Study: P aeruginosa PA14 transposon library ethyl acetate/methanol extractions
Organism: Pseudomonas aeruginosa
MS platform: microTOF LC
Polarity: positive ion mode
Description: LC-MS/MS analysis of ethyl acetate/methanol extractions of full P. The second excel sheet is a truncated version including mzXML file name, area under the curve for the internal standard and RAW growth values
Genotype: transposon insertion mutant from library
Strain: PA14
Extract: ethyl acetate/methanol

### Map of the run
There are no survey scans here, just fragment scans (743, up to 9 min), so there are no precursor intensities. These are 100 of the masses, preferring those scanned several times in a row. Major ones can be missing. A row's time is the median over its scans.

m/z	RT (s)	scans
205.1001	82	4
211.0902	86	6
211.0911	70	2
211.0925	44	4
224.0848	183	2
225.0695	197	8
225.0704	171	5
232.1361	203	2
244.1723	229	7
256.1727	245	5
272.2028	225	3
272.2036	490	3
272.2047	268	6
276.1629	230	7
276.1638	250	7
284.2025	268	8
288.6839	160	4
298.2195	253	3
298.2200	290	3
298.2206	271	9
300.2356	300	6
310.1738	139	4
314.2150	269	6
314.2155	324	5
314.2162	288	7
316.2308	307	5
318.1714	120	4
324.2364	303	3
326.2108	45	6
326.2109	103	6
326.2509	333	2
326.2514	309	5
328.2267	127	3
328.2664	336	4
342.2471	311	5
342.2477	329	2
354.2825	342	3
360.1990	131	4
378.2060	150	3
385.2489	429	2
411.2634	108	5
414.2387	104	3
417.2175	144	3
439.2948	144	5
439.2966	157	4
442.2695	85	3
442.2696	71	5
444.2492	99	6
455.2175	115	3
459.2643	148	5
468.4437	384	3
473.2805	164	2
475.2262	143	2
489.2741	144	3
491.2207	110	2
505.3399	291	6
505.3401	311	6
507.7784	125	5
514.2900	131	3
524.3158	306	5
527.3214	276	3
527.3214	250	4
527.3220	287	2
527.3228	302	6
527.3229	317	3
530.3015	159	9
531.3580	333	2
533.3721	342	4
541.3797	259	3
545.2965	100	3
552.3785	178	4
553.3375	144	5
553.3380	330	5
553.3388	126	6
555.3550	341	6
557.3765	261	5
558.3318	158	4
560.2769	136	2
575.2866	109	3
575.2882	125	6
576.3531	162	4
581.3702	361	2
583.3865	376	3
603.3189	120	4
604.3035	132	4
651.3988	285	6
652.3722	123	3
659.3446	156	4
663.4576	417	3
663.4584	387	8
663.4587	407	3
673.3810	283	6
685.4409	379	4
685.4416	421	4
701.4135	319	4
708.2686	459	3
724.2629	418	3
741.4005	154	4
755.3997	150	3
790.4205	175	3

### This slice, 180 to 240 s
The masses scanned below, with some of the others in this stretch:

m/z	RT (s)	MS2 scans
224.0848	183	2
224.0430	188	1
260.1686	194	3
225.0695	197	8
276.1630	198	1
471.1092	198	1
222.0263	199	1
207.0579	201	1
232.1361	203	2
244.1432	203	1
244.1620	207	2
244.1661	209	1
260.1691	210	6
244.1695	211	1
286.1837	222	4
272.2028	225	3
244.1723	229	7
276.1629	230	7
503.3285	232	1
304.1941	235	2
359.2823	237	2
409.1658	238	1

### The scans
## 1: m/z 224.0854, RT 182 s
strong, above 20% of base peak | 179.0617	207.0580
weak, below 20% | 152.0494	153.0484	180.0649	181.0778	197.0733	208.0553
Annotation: phenazine-1-carboxamide, NC(=O)c1cccc2nc3ccccc3nc12; C13H9N3O, [M+H]+. No standard was run. (p = 0.94). Class: Diazanaphthalenes.
Possible structures for C13H9N3O [M+H]+ (probability):
0.94 phenazine-1-carboxamide, NC(=O)c1cccc2nc3ccccc3nc12
0.06 none of these
Peak assignments:
152.0494 = C11H6N+ (C2H4N2O lost)
179.0617 = C12H7N2+ (CH3NO lost)
181.0778 = C12H9N2+ (HNCO lost)

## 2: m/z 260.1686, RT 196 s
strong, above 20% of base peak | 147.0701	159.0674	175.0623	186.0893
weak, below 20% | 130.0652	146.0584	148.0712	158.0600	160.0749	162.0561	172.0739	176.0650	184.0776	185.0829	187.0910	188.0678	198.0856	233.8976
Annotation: Reads as calcium adduct ion (CaC15H26N+). (p = 0.70)

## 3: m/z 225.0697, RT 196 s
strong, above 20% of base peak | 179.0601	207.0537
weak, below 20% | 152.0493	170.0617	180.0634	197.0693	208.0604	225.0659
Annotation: phenazine-1-carboxylic acid, O=C(O)c1cccc2nc3ccccc3nc12; C13H8N2O2, [M+H]+. No standard was run. (p = 1.00). Class: Diazanaphthalenes.
Possible structures for C13H8N2O2 [M+H]+ (probability):
1.00 phenazine-1-carboxylic acid, O=C(O)c1cccc2nc3ccccc3nc12
0.00 none of these
Peak assignments:
152.0493 = C11H6N+ (C2H3NO2 lost)
170.0617 = C11H8NO+ (C2HNO lost)
179.0601 = C12H7N2+ (CH2O2 lost)
197.0693 = C12H9N2O+ (CO lost)
207.0537 = C13H7N2O+ (H2O lost)
225.0659 = precursor

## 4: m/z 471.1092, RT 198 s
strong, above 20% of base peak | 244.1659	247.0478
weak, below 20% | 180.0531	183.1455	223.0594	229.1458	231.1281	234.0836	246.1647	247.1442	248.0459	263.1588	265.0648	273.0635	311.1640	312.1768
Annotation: The ion is C26H16N4NaO4+. (p = 0.98).
Peak assignments:
180.0531 = C9H7N3Na+

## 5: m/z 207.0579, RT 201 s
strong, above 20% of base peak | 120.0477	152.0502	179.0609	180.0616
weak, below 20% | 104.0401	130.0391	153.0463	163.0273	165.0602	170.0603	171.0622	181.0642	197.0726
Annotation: Appears at about the same time as scan 3, and the two masses fit one molecule, C13H8N2O2, as [M+H]+ there and [M+H-H2O]+ here. The ion is then C13H7N2O+.
Possible structures for C13H8N2O2 [M+H-H2O]+ (probability):
0.16 phenazine-1-carboxylic acid, O=C(O)c1cccc2nc3ccccc3nc12
0.84 none of these
Peak assignments:
152.0502 = C11H6N+ (C2HNO lost)
179.0609 = C12H7N2+ (CO lost)

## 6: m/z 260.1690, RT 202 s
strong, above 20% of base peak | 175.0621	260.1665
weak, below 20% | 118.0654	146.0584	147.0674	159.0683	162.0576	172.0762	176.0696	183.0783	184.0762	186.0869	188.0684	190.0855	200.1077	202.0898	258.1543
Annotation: Reads as calcium adduct ion (CaC15H26N+). (p = 0.82)

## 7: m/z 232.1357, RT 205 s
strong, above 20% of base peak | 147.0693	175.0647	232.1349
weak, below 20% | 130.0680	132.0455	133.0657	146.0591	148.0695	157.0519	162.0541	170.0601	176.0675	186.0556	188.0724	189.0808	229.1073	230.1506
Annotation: Likely formula C14H17NO2 ([M+H]+, ion C14H18NO2+). (p = 0.81).
Peak assignments:
132.0455 = C8H6NO+ (C6H12O lost)
133.0657 = C9H9O+ (C5H9NO lost)
146.0591 = C9H8NO+ (C5H10O lost)
162.0541 = C9H8NO2+ (C5H10 lost)
170.0601 = C11H8NO+
188.0724 = C11H10NO2+ (C3H8 lost)
232.1349 = precursor

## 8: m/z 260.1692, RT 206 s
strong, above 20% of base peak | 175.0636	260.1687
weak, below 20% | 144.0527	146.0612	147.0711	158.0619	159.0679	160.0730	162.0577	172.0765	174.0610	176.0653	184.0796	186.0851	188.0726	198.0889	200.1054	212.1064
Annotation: Reads as calcium adduct ion (CaC15H26N+). A better scan would help confirm this. (p = 0.69)

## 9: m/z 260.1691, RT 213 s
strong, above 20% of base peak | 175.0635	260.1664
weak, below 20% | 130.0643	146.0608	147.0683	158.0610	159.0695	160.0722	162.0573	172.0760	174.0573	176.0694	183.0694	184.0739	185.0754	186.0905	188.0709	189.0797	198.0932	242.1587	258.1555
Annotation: Reads as calcium adduct ion (CaC15H26N+). (p = 0.82)

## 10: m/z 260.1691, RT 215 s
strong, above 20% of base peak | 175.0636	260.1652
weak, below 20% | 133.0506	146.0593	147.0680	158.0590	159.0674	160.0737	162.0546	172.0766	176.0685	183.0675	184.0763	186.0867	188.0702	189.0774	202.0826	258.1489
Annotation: Reads as calcium adduct ion (CaC15H26N+). (p = 0.70)

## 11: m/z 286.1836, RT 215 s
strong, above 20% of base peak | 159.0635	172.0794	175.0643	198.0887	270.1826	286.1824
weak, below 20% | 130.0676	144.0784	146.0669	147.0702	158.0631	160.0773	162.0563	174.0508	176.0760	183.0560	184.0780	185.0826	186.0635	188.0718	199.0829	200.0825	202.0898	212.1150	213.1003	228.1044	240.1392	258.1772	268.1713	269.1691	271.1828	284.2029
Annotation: Tentative composition C18H24NO2+. A better scan would help confirm this.

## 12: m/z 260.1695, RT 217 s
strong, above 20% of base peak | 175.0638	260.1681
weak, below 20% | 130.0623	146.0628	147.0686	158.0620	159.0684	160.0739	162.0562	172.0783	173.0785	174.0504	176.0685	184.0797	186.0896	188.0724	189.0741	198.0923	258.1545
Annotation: Reads as calcium adduct ion (CaC15H26N+). (p = 0.82)

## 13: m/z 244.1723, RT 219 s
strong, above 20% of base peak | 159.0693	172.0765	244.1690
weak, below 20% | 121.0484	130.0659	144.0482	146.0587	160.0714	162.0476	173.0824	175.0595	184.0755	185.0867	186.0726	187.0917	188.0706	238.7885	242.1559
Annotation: [M+H]+ of C16H21NO, probably HHQ, CCCCCCCc1cc(=O)c2ccccc2[nH]1. A better scan would help confirm this. (p = 0.72).
Possible structures for C16H21NO [M+H]+ (probability):
0.72 HHQ, CCCCCCCc1cc(=O)c2ccccc2[nH]1
0.28 none of these
Peak assignments:
130.0659 = C9H8N+ (C7H14O lost)
146.0587 = C9H8NO+ (C7H14 lost)
172.0765 = C11H10NO+ (C5H12 lost)
244.1690 = precursor

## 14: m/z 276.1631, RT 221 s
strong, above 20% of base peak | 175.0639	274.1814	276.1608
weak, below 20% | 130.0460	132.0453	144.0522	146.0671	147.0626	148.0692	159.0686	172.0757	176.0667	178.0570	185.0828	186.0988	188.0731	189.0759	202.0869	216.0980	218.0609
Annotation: Tentative composition C16H22NO3+. A better scan would help confirm this. Some main peaks are unassigned, so the spectrum may be mixed.

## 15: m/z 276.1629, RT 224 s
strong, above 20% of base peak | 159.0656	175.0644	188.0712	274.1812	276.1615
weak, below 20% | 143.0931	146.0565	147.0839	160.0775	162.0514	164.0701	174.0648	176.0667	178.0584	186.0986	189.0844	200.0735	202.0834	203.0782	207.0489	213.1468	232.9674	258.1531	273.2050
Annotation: Likely formula C16H21NO3 ([M+H]+, ion C16H22NO3+).

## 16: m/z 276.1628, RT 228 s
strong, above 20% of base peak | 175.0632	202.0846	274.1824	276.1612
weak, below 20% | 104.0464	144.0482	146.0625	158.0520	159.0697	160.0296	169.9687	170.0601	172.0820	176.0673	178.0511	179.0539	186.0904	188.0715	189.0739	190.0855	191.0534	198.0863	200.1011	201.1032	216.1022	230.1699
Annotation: Tentative composition C16H22NO3+. A better scan would help confirm this. (p = 0.64).
Possible structures (probability):
0.08 2-heptyl-1,3-dihydroxyquinolin-4-one, CCCCCCCc1c(O)c(=O)c2ccccc2n1O as [M+H]+
0.06 1-hydroxy-2-(7-hydroxyheptyl)quinolin-1-ium-4-ol, OCCCCCCCc1cc(O)c2ccccc2[n+]1O as [M+H]+
0.06 3-hydroxy-2-(7-hydroxyheptyl)-1H-quinolin-4-one, OCCCCCCCc1nc2ccccc2c(O)c1O as [M+H]+ (in silico)
0.80 none of these
Peak assignments:
178.0511 = C9H8NO3+ (C7H14 lost)
186.0904 = C12H12NO+ (C4H10O2 lost)
188.0715 = C11H10NO2+ (C5H12O lost)
190.0855 = C11H12NO2+ (C5H10O lost)
202.0846 = C12H12NO2+ (C4H10O lost)
216.1022 = C13H14NO2+ (C3H8O lost)
276.1612 = precursor

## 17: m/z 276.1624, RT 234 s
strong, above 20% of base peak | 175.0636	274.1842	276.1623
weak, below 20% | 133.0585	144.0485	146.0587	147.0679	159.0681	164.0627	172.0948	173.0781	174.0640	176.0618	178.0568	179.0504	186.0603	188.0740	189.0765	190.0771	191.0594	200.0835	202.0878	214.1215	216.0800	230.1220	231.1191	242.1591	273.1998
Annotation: Tentative composition C16H22NO3+. A better scan would help confirm this. (p = 0.59).
Possible structures (probability):
0.08 2-heptyl-1,3-dihydroxyquinolin-4-one, CCCCCCCc1c(O)c(=O)c2ccccc2n1O as [M+H]+
0.06 1-hydroxy-2-(7-hydroxyheptyl)quinolin-1-ium-4-ol, OCCCCCCCc1cc(O)c2ccccc2[n+]1O as [M+H]+
0.06 3-hydroxy-2-(7-hydroxyheptyl)-1H-quinolin-4-one, OCCCCCCCc1nc2ccccc2c(O)c1O as [M+H]+ (in silico)
0.80 none of these
Peak assignments:
146.0587 = C9H8NO+ (C7H14O2 lost)
172.0948 = C8H14NO3+ (C8H8 lost)
202.0878 = C12H12NO2+ (C4H10O lost)
214.1215 = C14H16NO+ (C2H6O2 lost)
276.1623 = precursor

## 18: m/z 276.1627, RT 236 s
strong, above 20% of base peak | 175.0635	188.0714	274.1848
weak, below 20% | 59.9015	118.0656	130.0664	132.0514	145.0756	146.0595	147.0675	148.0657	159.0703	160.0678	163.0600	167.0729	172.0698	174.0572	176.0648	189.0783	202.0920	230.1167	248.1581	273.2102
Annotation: Tentative composition C16H22NO3+. A better scan would help confirm this.

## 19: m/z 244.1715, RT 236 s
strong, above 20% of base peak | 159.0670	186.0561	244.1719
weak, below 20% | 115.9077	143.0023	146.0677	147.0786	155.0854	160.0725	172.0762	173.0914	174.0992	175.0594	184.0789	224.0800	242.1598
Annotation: Tentative composition C16H22NO+.

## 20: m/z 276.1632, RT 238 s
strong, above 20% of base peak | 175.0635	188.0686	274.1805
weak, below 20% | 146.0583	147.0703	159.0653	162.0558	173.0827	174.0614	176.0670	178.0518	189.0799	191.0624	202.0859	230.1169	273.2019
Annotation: Tentative composition C16H22NO3+. A better scan would help confirm this. (p = 0.69).
Possible structures (probability):
0.09 2-heptyl-1,3-dihydroxyquinolin-4-one, CCCCCCCc1c(O)c(=O)c2ccccc2n1O as [M+H]+
0.07 1-hydroxy-2-(7-hydroxyheptyl)quinolin-1-ium-4-ol, OCCCCCCCc1cc(O)c2ccccc2[n+]1O as [M+H]+
0.07 3-hydroxy-2-(7-hydroxyheptyl)-1H-quinolin-4-one, OCCCCCCCc1nc2ccccc2c(O)c1O as [M+H]+ (in silico)
0.77 none of these
Peak assignments:
146.0583 = C9H8NO+ (C7H14O2 lost)
162.0558 = C9H8NO2+ (C7H14O lost)
178.0518 = C9H8NO3+ (C7H14 lost)
188.0686 = C11H10NO2+ (C5H12O lost)
202.0859 = C12H12NO2+ (C4H10O lost)
230.1169 = C14H16NO2+ (C2H6O lost)

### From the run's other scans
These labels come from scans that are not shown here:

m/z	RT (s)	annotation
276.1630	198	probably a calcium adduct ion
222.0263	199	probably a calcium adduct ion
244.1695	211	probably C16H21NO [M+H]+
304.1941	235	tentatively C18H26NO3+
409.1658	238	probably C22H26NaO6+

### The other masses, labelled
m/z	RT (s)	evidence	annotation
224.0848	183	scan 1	phenazine-1-carboxamide, C13H9N3O [M+H]+
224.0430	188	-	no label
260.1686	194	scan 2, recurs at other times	probably a calcium adduct ion (perhaps background, or a peak's tail)
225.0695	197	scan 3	phenazine-1-carboxylic acid, C13H8N2O2 [M+H]+
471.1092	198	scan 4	C26H16N4NaO4+
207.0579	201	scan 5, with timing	probably [M+H-H2O]+ of the molecule that gives 225.0695 (phenazine-1-carboxylic acid)
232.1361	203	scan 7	probably C14H17NO2 [M+H]+
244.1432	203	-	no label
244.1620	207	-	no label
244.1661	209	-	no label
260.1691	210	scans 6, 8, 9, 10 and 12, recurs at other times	probably a calcium adduct ion (perhaps background, or a peak's tail)
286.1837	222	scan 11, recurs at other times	tentatively C18H24NO2+ (perhaps background, or a peak's tail)
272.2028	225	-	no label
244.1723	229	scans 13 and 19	likely HHQ, C16H21NO [M+H]+
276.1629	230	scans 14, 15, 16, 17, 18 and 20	probably C16H21NO3 [M+H]+
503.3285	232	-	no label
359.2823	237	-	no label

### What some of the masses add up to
- At 197 s, 2 masses probably come from one molecule, phenazine-1-carboxylic acid (C13H8N2O2): 225.0695 [M+H]+ and 207.0579 [M+H-H2O]+.